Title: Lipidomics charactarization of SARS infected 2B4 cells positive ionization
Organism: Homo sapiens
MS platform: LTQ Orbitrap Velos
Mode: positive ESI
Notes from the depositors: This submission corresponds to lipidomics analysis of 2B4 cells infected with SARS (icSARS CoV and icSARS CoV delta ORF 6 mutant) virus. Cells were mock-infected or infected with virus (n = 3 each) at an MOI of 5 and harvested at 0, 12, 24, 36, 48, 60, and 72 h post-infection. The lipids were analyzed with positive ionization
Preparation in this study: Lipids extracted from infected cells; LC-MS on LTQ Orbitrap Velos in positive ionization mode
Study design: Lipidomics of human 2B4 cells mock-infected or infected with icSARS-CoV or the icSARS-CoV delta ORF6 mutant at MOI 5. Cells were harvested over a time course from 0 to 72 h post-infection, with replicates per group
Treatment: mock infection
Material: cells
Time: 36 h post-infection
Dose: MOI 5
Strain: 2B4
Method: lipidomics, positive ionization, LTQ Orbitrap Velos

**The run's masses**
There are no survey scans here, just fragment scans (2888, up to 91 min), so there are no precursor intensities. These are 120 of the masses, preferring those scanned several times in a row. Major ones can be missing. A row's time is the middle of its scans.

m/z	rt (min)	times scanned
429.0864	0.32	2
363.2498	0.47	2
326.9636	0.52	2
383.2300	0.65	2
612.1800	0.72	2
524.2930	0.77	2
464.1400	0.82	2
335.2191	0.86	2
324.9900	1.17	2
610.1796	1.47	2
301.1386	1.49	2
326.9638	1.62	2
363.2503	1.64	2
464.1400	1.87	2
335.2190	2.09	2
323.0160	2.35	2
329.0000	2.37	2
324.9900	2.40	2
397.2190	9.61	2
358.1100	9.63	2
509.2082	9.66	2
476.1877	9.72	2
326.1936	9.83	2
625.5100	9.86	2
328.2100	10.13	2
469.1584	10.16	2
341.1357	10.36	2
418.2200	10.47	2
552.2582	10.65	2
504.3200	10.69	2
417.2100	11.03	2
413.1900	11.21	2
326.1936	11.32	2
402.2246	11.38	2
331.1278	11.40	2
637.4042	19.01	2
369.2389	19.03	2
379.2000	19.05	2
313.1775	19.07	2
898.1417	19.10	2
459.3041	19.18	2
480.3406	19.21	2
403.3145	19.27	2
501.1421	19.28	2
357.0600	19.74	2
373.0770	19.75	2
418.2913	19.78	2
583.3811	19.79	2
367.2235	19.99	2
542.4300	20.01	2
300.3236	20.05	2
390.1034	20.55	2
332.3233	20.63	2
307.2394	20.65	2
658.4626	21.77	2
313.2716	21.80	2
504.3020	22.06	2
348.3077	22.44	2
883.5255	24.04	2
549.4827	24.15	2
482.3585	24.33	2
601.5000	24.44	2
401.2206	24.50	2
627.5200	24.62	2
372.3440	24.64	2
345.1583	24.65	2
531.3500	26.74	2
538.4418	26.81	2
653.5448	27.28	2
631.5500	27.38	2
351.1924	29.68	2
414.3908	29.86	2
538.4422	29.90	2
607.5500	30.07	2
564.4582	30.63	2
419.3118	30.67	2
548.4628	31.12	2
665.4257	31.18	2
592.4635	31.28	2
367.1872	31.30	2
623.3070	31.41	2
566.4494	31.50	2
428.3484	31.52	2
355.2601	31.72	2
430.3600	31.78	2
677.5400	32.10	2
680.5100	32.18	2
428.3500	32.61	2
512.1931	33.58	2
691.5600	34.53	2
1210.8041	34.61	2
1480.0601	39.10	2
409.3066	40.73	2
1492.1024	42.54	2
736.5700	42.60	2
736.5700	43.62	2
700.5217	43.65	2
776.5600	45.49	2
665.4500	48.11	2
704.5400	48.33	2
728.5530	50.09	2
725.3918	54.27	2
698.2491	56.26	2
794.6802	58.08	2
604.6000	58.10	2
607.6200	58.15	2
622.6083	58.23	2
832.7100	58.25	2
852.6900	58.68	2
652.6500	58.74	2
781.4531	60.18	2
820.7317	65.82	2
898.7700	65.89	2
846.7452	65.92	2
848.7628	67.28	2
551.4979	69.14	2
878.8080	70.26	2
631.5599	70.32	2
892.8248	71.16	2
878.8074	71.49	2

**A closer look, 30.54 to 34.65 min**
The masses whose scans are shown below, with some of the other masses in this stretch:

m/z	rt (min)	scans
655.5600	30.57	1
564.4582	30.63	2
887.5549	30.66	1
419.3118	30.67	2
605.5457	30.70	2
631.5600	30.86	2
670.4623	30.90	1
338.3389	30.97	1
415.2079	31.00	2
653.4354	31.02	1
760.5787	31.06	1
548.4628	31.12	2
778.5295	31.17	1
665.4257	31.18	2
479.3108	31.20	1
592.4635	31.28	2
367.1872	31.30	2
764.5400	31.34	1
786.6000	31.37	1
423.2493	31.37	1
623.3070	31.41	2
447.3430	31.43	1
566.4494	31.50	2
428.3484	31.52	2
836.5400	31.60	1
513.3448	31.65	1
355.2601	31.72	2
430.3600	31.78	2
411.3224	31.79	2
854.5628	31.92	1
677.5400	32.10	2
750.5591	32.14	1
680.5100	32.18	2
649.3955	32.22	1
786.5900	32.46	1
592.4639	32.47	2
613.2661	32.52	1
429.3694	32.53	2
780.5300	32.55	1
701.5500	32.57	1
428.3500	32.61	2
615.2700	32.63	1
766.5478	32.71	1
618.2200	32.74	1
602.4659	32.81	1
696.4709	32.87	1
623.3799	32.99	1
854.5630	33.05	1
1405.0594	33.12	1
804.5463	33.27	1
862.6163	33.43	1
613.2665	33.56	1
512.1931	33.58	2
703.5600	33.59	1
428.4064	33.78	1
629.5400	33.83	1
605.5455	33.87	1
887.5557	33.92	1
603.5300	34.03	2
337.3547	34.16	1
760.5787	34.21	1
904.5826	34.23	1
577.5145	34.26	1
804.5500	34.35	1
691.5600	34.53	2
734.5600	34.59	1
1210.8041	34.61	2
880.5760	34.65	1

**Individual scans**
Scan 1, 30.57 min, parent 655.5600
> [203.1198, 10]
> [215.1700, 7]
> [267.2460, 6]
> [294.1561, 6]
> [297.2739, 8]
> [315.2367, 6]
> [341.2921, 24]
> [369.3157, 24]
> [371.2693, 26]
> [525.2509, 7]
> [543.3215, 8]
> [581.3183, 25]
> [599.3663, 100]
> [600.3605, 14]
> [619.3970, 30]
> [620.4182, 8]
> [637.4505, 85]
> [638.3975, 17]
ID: Ion formula C43H75O4+; adduct and structure open. This scan alone may not settle the call. Much of the strong signal is not assigned to this ion.

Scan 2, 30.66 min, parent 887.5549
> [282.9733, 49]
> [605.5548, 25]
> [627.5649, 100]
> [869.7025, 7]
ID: A weak lead: PI 38:4, C47H83O13P, [M+H]+. This scan alone may not settle the call.

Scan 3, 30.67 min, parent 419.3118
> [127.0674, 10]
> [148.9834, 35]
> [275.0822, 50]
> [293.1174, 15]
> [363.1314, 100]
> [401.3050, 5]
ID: Ion formula C26H43O4+; adduct and structure open. This scan alone may not settle the call. Much of the strong signal is not assigned to this ion.

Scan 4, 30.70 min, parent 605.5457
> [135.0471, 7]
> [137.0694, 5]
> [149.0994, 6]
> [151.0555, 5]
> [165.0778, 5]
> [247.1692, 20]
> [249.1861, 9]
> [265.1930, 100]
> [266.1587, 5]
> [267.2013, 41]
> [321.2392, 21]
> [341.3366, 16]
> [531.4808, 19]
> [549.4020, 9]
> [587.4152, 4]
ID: Likely formula C39H74O5 ([M+H-H2O]+, ion C39H73O4+). Class: Glycerolipids. This scan alone may not settle the call.

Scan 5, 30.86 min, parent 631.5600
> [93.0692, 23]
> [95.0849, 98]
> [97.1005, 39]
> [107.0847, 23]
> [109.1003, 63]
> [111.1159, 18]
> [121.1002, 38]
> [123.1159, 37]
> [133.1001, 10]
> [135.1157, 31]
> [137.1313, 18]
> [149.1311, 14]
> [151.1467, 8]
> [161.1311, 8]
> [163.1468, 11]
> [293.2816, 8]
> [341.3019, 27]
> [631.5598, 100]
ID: Fragment formulas: 135.1157 C10H15+, 123.1159 C9H15+, 121.1002 C9H13+, 109.1003 C8H13+, 97.1005 C7H13+, 95.0849 C7H11+. Likely formula C41H76O5 ([M+H-H2O]+, ion C41H75O4+). Class: Glycerolipids.

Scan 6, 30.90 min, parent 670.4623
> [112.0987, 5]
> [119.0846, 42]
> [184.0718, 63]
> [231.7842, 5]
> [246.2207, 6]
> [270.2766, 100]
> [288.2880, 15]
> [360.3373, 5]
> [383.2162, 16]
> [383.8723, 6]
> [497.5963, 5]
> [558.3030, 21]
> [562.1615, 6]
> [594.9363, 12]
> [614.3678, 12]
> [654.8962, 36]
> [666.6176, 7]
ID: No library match. Formula candidates: C40H64NO7+, score 0.48. Small ions: 119.0846 C9H11+.

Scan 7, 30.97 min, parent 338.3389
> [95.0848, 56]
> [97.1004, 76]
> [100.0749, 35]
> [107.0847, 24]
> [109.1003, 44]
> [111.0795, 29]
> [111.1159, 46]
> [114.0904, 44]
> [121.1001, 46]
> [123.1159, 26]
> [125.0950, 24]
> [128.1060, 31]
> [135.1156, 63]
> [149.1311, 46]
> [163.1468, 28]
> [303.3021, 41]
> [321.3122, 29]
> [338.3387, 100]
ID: Assigned product ions: 135.1156 C10H15+, 97.1004 C7H13+, 95.0848 C7H11+. Likely formula C22H43NO ([M+H]+, ion C22H44NO+). Class: Fatty Acyls.

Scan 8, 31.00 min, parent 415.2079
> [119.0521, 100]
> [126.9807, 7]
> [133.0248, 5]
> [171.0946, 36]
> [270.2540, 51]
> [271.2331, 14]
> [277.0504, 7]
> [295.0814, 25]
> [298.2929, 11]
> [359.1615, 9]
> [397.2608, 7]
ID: Tentative composition C24H31O6+. This scan alone may not settle the call. Much of the strong signal is not assigned to this ion.

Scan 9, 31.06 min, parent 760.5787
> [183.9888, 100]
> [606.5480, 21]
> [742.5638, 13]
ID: Tentative composition C42H83NO8P+. This scan alone may not settle the call.

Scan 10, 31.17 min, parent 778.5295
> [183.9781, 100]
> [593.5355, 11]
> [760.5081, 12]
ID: Probably PC 36:6, C44H76NO8P, as [M+H]+. This scan alone may not settle the call.

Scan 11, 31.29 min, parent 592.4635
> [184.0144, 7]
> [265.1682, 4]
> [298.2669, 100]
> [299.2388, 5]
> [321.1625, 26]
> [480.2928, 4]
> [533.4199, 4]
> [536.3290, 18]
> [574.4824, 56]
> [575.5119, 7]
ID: Ion formula C32H67NO6P+; adduct and structure open. This scan alone may not settle the call.

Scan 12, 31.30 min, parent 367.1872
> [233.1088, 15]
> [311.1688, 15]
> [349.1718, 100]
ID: Ion formula C23H27O4+; adduct and structure open. This scan alone may not settle the call.

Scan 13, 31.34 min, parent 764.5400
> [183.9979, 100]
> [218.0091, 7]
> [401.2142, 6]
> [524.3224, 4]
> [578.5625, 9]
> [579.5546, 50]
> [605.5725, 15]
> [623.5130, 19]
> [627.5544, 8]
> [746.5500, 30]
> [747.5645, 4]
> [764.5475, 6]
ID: Tentative composition C40H79NO10P+. This scan alone may not settle the call. Much of the strong signal is not assigned to this ion.

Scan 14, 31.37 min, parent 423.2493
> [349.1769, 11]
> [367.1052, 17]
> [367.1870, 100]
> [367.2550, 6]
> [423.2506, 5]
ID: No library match. Formula candidates: C27H35O4+, score 0.79. Under C27H35O4+: fragment formulas: 367.1870 C23H27O4+, 349.1769 C23H25O3+. Mass differences fit C4H8 to 367.1870.

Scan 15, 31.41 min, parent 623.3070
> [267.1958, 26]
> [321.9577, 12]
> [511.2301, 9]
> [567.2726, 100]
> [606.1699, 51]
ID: Tentative composition C38H43N2O6+.

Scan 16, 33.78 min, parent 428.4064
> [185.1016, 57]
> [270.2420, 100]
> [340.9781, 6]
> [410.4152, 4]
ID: Tentative composition C26H54NO3+. This scan alone may not settle the call.

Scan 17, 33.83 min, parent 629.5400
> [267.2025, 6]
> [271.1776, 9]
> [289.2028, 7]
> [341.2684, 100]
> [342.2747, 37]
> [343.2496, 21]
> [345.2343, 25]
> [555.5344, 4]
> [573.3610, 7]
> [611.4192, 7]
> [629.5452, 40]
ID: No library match. Formula candidates: C36H73N2O6+, score 0.10.

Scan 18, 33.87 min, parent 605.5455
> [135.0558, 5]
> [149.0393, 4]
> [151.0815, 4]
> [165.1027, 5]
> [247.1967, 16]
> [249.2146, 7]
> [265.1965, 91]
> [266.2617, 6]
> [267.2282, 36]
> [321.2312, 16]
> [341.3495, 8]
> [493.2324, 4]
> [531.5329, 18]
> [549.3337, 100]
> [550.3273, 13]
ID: Ion formula C39H73O4+; adduct and structure open. This scan alone may not settle the call.

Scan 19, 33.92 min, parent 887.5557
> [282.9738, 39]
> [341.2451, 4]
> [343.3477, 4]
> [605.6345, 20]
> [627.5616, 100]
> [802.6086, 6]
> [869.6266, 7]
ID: Tentative composition C47H84O13P+. This scan alone may not settle the call.

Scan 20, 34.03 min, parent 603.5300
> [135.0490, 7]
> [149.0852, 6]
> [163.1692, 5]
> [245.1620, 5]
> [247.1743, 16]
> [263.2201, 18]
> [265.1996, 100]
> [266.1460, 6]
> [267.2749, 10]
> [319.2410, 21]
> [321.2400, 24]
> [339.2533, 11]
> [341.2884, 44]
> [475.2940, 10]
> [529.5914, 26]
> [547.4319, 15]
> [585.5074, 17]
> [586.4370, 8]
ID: Ion formula C39H71O4+; adduct and structure open. This scan alone may not settle the call.

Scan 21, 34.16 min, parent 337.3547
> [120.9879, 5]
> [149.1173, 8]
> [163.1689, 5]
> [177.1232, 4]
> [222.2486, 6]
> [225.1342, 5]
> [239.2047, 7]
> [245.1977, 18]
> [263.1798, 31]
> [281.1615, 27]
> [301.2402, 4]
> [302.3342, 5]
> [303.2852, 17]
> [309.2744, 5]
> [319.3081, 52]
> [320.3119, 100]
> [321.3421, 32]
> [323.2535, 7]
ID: Tentative composition C22H45N2+. This scan alone may not settle the call. Much of the strong signal is not assigned to this ion.

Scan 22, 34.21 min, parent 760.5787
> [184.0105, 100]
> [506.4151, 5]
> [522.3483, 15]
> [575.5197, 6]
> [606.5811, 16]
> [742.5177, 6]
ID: Tentative composition C42H83NO8P+. This scan alone may not settle the call.

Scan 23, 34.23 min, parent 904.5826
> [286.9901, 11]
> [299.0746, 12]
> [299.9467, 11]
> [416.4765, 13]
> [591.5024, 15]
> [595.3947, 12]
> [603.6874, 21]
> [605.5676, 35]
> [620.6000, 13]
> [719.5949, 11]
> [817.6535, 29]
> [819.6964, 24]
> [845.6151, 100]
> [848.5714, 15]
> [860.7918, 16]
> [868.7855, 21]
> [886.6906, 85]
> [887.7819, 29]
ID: Tentative composition C47H87NO13P+. This scan alone may not settle the call.

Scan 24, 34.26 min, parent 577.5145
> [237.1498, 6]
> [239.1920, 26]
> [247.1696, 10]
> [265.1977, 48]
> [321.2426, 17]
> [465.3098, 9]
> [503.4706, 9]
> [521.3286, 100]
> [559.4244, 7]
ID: Ion formula C37H69O4+; adduct and structure open. This scan alone may not settle the call.

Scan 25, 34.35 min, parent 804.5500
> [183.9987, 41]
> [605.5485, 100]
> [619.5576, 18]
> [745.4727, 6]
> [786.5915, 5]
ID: A weak lead: PC 38:7, C46H78NO8P, [M+H]+. This scan alone may not settle the call.

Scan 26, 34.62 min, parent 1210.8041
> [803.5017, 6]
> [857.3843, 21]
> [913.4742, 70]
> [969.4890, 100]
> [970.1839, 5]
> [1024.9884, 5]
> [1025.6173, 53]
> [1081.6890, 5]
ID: Tentative composition C61H109N11NaO12+.

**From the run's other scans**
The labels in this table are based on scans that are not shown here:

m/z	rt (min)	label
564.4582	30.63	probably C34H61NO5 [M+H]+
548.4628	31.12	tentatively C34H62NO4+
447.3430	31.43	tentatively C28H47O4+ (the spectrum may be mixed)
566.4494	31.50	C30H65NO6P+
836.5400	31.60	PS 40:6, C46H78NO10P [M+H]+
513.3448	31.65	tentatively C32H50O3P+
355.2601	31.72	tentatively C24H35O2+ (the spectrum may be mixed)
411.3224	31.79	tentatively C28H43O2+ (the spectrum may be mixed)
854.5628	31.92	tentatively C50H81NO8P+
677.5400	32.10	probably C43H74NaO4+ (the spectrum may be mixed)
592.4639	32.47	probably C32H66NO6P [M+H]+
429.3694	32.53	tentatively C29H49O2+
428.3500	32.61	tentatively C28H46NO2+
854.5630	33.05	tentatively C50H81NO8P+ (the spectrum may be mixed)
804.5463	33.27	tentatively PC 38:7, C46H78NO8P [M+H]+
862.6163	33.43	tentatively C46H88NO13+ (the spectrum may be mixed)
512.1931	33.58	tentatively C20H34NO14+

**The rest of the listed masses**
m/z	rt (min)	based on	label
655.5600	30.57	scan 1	probably C43H75O4+ (the spectrum may be mixed)
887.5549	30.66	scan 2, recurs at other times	tentatively PI 38:4, C47H83O13P [M+H]+ (perhaps background, or a peak's tail)
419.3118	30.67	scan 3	probably C26H43O4+ (the spectrum may be mixed)
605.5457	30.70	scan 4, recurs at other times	probably C39H74O5 [M+H-H2O]+ (perhaps background, or a peak's tail)
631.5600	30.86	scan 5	probably C41H76O5 [M+H-H2O]+
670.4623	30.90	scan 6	unknown
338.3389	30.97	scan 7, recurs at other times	probably C22H43NO [M+H]+ (perhaps background, or a peak's tail)
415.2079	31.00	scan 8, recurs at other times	tentatively C24H31O6+ (the spectrum may be mixed) (perhaps background, or a peak's tail)
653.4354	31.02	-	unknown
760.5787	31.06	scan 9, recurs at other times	tentatively C42H83NO8P+ (perhaps background, or a peak's tail)
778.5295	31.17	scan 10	likely PC 36:6, C44H76NO8P [M+H]+
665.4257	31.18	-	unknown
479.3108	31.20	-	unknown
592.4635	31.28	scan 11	probably C32H67NO6P+
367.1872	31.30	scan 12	probably C23H27O4+
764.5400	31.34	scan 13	tentatively C40H79NO10P+ (the spectrum may be mixed)
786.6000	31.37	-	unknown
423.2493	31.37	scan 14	unknown
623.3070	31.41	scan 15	tentatively C38H43N2O6+
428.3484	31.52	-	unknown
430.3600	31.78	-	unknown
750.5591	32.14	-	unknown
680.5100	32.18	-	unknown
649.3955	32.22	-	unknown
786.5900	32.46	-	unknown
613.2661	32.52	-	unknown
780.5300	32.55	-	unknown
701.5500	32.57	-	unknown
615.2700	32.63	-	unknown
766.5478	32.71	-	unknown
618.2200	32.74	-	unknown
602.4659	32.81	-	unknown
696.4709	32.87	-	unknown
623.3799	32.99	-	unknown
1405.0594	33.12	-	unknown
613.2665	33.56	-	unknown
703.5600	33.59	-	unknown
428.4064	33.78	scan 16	tentatively C26H54NO3+
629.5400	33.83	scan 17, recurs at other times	unknown (perhaps background, or a peak's tail)
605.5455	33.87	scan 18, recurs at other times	probably C39H73O4+ (perhaps background, or a peak's tail)
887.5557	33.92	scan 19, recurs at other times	tentatively C47H84O13P+ (perhaps background, or a peak's tail)
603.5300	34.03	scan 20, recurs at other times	probably C39H71O4+ (perhaps background, or a peak's tail)
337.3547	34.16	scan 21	tentatively C22H45N2+ (the spectrum may be mixed)
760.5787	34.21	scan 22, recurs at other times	tentatively C42H83NO8P+ (perhaps background, or a peak's tail)
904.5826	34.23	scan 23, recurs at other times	tentatively C47H87NO13P+ (perhaps background, or a peak's tail)
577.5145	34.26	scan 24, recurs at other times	probably C37H69O4+ (perhaps background, or a peak's tail)
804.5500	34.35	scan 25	tentatively PC 38:7, C46H78NO8P [M+H]+
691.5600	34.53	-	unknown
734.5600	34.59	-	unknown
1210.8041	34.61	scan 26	tentatively C61H109N11NaO12+
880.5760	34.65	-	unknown